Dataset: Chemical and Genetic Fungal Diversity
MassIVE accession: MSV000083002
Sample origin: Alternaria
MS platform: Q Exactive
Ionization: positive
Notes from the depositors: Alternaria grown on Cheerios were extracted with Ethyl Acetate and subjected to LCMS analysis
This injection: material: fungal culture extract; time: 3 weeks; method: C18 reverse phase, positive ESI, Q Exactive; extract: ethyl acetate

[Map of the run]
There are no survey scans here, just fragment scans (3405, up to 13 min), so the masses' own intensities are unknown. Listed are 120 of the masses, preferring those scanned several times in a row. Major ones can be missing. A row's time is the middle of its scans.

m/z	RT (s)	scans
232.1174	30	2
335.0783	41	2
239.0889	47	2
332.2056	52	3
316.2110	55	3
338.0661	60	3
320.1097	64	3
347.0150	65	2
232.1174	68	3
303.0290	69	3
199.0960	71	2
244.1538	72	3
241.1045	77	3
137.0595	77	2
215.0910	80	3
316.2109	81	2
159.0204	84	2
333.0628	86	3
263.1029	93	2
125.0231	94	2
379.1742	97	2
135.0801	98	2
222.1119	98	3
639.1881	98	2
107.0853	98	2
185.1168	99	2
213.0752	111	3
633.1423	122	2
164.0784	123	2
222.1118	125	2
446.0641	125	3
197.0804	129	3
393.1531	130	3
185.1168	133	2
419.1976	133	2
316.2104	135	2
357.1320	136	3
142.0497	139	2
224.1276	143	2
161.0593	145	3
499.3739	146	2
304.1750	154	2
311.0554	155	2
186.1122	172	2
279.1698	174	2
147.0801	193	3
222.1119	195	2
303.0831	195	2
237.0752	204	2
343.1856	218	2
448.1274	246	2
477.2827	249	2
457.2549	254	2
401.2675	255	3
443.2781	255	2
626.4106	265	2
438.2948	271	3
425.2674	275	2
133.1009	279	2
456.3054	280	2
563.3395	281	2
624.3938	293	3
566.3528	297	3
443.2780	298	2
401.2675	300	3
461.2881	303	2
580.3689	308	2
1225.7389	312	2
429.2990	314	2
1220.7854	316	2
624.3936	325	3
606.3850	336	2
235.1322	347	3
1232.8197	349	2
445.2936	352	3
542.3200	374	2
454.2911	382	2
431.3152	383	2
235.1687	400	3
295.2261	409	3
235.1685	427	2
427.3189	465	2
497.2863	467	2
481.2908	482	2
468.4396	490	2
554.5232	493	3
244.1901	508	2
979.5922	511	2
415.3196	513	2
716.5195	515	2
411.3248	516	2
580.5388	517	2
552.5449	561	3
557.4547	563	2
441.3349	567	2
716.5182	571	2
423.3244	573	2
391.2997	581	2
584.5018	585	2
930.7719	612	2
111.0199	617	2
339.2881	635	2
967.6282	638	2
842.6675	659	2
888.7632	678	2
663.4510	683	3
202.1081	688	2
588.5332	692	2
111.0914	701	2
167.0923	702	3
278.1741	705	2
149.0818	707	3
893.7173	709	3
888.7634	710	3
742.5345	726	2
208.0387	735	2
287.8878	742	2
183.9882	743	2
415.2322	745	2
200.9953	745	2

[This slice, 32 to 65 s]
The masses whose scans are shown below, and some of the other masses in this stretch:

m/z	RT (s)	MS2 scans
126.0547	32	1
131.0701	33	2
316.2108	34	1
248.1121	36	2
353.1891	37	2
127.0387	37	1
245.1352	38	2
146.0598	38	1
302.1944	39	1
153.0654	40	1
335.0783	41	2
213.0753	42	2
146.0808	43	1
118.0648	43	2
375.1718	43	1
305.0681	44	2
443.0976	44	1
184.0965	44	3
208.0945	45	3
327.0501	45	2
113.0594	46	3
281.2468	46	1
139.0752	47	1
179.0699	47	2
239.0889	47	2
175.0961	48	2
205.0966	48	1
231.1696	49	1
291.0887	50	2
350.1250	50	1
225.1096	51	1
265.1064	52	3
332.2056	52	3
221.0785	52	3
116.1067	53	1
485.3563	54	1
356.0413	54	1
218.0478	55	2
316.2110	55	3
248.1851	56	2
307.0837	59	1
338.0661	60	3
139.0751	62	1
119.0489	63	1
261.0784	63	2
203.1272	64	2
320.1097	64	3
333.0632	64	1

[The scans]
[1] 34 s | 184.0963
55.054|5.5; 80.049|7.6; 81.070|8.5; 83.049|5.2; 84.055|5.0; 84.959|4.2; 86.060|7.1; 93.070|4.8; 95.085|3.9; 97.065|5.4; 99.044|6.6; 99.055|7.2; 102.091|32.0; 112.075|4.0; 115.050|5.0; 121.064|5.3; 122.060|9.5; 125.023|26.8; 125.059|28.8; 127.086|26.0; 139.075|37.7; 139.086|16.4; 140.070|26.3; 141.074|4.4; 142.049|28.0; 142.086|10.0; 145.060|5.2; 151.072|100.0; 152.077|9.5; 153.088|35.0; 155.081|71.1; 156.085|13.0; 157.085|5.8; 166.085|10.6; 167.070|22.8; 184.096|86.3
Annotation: Fragment formulas: 142.049 C6H8NO3+, 140.070 C7H10NO2+, 139.075 C8H11O2+, 125.059 C7H9O2+, 125.023 C6H5O3+, 102.091 C5H12NO+. Ion formula probably C9H14NO3+.

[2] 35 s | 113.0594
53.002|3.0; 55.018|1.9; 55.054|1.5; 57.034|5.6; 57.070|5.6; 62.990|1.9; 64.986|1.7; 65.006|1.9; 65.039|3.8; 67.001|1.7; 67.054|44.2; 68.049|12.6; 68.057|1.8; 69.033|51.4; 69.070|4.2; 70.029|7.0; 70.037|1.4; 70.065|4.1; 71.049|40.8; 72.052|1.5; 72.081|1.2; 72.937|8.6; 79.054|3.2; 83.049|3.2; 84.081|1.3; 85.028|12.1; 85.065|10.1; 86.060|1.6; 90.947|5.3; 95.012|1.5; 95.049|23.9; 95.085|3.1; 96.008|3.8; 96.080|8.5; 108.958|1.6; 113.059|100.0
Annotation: Peaks explained: 95.049 C6H7O+, 85.065 C5H9O+, 85.028 C4H5O2+, 71.049 C4H7O+, 69.033 C4H5O+, 67.054 C5H7+. The ion is C6H9O2+.

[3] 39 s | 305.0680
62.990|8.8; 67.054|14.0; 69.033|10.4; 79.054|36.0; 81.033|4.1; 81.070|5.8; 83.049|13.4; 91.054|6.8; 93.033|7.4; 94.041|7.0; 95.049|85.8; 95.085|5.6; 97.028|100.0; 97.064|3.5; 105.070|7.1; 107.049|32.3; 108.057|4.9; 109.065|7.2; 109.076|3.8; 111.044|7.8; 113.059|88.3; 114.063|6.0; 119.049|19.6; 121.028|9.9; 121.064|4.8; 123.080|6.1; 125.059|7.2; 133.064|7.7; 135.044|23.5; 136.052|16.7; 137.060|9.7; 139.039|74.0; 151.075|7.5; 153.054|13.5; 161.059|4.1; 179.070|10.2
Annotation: Ion C12H17O7S+, likely [M+H]+ of C12H16O7S; structure open. Another ion of the same compound would help confirm this.

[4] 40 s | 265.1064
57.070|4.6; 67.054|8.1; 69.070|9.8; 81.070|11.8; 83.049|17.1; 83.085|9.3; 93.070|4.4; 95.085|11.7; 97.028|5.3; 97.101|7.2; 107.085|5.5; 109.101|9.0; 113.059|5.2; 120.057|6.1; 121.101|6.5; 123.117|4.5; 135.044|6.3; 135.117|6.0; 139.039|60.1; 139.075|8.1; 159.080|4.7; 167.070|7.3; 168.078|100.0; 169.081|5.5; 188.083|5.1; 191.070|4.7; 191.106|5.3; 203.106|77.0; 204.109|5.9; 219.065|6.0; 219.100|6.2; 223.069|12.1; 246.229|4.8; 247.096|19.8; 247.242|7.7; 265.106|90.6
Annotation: Fragment formulas: 247.096 C14H15O4+, 203.106 C13H15O2+, 139.039 C7H7O3+, 95.085 C7H11+, 83.049 C5H7O+, 81.070 C6H9+. The ion is C14H17O5+.

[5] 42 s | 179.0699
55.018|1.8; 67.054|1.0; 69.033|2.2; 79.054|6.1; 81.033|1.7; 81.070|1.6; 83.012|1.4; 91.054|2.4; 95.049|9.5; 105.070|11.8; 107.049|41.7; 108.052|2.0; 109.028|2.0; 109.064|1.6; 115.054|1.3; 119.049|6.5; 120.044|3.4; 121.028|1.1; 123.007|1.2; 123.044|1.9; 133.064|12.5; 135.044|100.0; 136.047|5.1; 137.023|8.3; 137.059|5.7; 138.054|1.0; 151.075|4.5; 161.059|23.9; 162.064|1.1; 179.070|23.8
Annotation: Assigned product ions: 161.059 C10H9O2+, 135.044 C8H7O2+, 133.064 C9H9O+, 107.049 C7H7O+. Level 3: related to the [M+H-H2O]+ ion of Vanylglycol, COc1cc(C(O)CO)ccc1O, with +C (+12.0000 Da). 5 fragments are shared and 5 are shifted. That gives C10H11O3+. The formula is firmer than the structure.

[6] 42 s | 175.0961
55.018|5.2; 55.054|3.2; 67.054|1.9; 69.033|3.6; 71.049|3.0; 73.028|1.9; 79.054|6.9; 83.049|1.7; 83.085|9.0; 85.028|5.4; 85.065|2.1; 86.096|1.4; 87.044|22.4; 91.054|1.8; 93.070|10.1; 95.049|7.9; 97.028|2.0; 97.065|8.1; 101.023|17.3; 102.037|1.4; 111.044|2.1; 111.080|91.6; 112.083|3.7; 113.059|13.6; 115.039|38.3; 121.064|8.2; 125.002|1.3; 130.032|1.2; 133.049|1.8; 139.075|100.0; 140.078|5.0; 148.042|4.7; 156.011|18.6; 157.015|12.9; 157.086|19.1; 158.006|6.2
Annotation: Assigned product ions: 139.075 C8H11O2+, 115.039 C5H7O3+, 111.080 C7H11O+, 87.044 C4H7O2+. Ion C8H15O4+, likely [M+H]+ of C8H14O4; structure open.

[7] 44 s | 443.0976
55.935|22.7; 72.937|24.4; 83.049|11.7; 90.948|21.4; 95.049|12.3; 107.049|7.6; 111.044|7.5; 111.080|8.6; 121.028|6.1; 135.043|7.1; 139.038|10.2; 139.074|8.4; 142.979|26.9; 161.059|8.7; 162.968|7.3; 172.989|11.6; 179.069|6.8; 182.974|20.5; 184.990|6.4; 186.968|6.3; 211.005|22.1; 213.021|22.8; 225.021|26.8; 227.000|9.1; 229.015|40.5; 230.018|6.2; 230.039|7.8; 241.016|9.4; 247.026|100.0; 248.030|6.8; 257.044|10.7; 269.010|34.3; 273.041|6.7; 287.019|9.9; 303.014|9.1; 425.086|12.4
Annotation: Small ions: 139.038 C7H7O3+, 111.080 C7H11O+, 107.049 C7H7O+, 95.049 C6H7O+, 83.049 C5H7O+.

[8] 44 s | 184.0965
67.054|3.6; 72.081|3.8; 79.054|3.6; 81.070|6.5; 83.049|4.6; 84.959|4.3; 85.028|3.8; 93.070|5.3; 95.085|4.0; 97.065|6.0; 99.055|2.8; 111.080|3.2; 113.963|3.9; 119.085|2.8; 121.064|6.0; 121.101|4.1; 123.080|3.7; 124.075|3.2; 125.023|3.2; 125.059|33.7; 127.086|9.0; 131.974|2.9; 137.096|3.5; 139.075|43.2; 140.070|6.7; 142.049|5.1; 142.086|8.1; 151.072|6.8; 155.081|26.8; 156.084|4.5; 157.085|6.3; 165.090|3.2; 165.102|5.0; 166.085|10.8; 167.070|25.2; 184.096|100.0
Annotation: Fragments: 167.070 C9H11O3+, 166.085 C9H12NO2+, 142.086 C7H12NO2+, 140.070 C7H10NO2+, 139.075 C8H11O2+, 125.059 C7H9O2+. The ion is C9H14NO3+.

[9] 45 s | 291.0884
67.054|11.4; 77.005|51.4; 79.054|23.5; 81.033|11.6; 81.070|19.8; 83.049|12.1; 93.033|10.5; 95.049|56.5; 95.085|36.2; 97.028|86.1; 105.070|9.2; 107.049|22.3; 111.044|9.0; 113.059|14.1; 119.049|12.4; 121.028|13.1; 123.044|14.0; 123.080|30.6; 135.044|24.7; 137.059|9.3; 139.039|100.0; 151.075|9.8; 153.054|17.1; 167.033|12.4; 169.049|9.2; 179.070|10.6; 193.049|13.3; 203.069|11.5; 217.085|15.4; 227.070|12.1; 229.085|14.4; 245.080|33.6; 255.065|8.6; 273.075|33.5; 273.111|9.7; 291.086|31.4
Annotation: Assigned product ions: 139.039 C7H7O3+, 123.080 C8H11O+, 97.028 C5H5O2+, 95.085 C7H11+, 95.049 C6H7O+, 77.005 C2H5OS+. Ion C12H19O6S+, likely [M+H]+ of C12H18O6S; structure open.

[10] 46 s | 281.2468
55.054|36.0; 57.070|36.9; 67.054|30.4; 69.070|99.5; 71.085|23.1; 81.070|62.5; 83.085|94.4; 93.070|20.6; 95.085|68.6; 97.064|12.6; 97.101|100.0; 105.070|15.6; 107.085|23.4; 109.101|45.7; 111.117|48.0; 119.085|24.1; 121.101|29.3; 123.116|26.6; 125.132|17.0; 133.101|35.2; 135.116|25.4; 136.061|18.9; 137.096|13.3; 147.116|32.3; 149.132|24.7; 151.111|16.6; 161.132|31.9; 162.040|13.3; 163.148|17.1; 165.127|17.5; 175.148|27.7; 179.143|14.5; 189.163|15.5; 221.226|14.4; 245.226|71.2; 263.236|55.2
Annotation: The ion is C18H33O2+.

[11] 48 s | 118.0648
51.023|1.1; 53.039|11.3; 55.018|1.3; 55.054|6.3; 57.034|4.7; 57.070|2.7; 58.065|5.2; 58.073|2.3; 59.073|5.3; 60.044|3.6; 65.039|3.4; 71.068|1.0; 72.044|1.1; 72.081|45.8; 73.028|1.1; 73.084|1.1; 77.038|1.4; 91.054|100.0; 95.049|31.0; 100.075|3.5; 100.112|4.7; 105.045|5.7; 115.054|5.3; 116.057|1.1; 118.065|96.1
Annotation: Peaks explained: 91.054 C7H7+, 53.039 C4H5+. The ion is C8H8N+.

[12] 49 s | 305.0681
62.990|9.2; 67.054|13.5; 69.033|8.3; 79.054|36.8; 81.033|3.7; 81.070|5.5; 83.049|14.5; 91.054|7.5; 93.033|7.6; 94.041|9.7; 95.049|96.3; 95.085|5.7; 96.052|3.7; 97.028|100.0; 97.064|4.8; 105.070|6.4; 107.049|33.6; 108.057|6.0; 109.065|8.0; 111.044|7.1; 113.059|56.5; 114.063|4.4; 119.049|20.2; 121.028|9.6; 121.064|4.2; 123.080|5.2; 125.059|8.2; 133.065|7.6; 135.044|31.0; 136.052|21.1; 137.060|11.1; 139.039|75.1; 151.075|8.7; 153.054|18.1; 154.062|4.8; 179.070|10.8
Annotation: Ion C12H17O7S+, likely [M+H]+ of C12H16O7S; structure open. Another ion of the same compound would help confirm this.

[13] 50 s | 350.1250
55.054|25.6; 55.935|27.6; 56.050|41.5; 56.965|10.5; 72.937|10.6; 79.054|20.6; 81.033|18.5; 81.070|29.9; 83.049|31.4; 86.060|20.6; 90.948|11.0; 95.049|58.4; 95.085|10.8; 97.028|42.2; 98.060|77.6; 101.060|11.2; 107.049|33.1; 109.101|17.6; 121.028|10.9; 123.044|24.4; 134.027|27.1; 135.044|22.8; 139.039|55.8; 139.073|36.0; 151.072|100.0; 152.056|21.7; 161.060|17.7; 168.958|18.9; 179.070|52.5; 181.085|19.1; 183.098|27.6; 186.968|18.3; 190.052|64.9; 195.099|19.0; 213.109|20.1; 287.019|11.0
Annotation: Small ions: 139.039 C7H7O3+, 98.060 C5H8NO+, 97.028 C5H5O2+, 95.049 C6H7O+, 56.050 C3H6N+.

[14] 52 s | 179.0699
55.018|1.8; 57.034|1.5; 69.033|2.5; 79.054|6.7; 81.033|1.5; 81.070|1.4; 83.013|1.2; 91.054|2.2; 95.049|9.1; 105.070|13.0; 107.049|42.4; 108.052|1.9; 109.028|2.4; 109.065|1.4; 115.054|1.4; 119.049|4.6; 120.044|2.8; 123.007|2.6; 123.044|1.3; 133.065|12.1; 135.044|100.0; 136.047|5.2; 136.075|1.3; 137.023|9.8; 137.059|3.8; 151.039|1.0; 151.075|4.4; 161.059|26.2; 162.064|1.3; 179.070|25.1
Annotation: Assigned ions: 161.059 C10H9O2+, 135.044 C8H7O2+, 107.049 C7H7O+. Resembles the [M+H-H2O]+ spectrum of Caffeic acid (O=C(O)C=Cc1ccc(O)c(O)c1, m/z 163.0390); the precursor differs by +CH4. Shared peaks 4, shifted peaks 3. Ion formula C10H11O3+. The link is tentative.

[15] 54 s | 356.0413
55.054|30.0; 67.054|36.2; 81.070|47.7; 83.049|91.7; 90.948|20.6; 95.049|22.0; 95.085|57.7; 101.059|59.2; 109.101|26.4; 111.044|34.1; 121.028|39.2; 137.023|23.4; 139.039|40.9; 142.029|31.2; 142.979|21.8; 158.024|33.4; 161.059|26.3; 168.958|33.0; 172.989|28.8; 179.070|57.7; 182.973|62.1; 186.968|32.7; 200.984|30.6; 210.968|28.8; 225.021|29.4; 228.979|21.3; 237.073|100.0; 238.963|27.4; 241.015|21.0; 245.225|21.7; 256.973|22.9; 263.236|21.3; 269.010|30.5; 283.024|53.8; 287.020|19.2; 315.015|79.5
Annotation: Reads as metal adduct ion.

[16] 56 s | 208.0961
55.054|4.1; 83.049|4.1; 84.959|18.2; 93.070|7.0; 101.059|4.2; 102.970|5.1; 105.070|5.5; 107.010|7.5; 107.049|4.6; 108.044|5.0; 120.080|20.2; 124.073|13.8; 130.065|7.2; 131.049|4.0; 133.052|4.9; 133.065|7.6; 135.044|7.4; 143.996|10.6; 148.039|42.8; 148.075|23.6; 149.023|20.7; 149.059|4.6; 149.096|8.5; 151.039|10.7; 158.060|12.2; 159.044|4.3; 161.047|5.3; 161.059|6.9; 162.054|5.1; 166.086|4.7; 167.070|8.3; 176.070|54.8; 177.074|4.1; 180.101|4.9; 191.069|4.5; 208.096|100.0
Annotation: Fragments: 176.070 C10H10NO2+, 158.060 C10H8NO+, 149.023 C8H5O3+, 148.075 C9H10NO+, 148.039 C8H6NO2+, 120.080 C8H10N+. Ion formula probably C11H14NO3+.

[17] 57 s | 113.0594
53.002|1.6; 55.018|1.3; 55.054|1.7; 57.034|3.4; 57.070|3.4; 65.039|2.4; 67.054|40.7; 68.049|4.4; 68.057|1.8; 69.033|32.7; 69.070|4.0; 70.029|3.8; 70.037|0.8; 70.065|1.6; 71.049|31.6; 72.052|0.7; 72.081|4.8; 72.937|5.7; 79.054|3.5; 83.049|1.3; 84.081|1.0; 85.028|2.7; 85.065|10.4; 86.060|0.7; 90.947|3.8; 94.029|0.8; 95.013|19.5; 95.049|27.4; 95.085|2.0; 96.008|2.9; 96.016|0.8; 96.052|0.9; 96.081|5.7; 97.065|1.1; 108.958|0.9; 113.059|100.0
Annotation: The ion is C6H9O2+.

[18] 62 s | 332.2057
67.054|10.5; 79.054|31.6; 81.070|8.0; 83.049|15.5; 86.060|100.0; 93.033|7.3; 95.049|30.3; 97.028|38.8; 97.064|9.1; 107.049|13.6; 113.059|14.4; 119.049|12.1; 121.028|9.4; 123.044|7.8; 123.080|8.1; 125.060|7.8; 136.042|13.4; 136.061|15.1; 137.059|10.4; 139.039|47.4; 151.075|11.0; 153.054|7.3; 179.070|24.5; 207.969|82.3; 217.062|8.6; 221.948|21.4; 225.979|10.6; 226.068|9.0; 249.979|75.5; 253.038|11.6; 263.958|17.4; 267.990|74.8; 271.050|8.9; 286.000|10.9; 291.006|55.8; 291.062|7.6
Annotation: The ion is C16H30NO6+. A better scan would help confirm this.

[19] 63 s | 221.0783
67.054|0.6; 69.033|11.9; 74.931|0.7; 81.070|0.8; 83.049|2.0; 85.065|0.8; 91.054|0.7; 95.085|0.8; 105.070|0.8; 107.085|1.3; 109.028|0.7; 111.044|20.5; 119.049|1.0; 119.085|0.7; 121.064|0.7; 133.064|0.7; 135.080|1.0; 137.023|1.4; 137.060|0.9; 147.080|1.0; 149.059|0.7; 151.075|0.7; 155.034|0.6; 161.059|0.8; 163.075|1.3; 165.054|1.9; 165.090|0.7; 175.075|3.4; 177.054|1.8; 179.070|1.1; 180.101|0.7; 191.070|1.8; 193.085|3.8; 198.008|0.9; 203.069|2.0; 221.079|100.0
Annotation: The ion at 111.044 would be the monomer if this is a proton-bound dimer. Small ions: 111.044 C6H7O2+, 107.085 C8H11+, 83.049 C5H7O+, 69.033 C4H5O+.

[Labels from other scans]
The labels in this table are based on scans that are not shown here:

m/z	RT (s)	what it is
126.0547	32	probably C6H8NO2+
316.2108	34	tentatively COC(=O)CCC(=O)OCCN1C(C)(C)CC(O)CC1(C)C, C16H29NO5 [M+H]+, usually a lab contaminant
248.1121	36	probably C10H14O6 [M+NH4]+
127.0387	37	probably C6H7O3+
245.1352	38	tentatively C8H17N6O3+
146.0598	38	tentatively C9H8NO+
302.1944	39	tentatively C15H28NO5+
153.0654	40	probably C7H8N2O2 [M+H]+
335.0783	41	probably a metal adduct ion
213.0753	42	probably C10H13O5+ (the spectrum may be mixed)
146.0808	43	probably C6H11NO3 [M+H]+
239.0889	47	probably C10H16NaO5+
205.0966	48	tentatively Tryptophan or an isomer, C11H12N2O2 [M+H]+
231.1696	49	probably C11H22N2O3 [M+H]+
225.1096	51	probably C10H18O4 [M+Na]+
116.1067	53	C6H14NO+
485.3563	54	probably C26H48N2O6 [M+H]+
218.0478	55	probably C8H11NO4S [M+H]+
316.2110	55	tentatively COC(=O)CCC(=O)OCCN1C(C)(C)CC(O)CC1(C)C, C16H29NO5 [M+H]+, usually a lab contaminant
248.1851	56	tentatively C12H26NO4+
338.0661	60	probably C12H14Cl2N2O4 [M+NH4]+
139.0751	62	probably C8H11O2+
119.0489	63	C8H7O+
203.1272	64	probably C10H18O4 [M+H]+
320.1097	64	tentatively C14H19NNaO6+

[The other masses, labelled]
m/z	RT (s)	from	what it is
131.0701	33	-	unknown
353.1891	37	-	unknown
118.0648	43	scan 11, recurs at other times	C8H8N+ (perhaps background, or a peak's tail)
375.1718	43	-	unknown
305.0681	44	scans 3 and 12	probably C12H16O7S [M+H]+
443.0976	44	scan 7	unknown
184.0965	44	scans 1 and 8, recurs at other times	tentatively C9H14NO3+ (perhaps background, or a peak's tail)
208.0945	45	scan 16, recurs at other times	tentatively C11H14NO3+ (perhaps background, or a peak's tail)
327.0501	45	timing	probably [M+Na]+ of the molecule that gives 305.0681 (C12H16O7S)
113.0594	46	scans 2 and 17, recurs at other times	C6H9O2+ (perhaps background, or a peak's tail)
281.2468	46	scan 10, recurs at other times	C18H33O2+ (perhaps background, or a peak's tail)
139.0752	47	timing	probably [M+H-2H2O]+ of the molecule that gives 175.0961 (C8H14O4)
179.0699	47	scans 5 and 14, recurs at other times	C10H11O3+ (perhaps background, or a peak's tail)
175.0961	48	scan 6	probably C8H14O4 [M+H]+
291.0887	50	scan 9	probably C12H18O6S [M+H]+
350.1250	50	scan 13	unknown
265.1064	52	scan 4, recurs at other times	C14H17O5+ (perhaps background, or a peak's tail)
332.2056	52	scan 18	probably C16H30NO6+
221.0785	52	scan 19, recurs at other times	unknown (perhaps background, or a peak's tail)
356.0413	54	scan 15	probably a metal adduct ion
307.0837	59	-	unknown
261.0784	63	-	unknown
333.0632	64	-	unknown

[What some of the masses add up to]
- At 44 s, 2 masses probably come from one molecule, C12H16O7S: 305.0681 [M+H]+ and 327.0501 [M+Na]+.
- At 48 s, 2 masses probably come from one molecule, C8H14O4: 175.0961 [M+H]+ and 139.0752 [M+H-2H2O]+.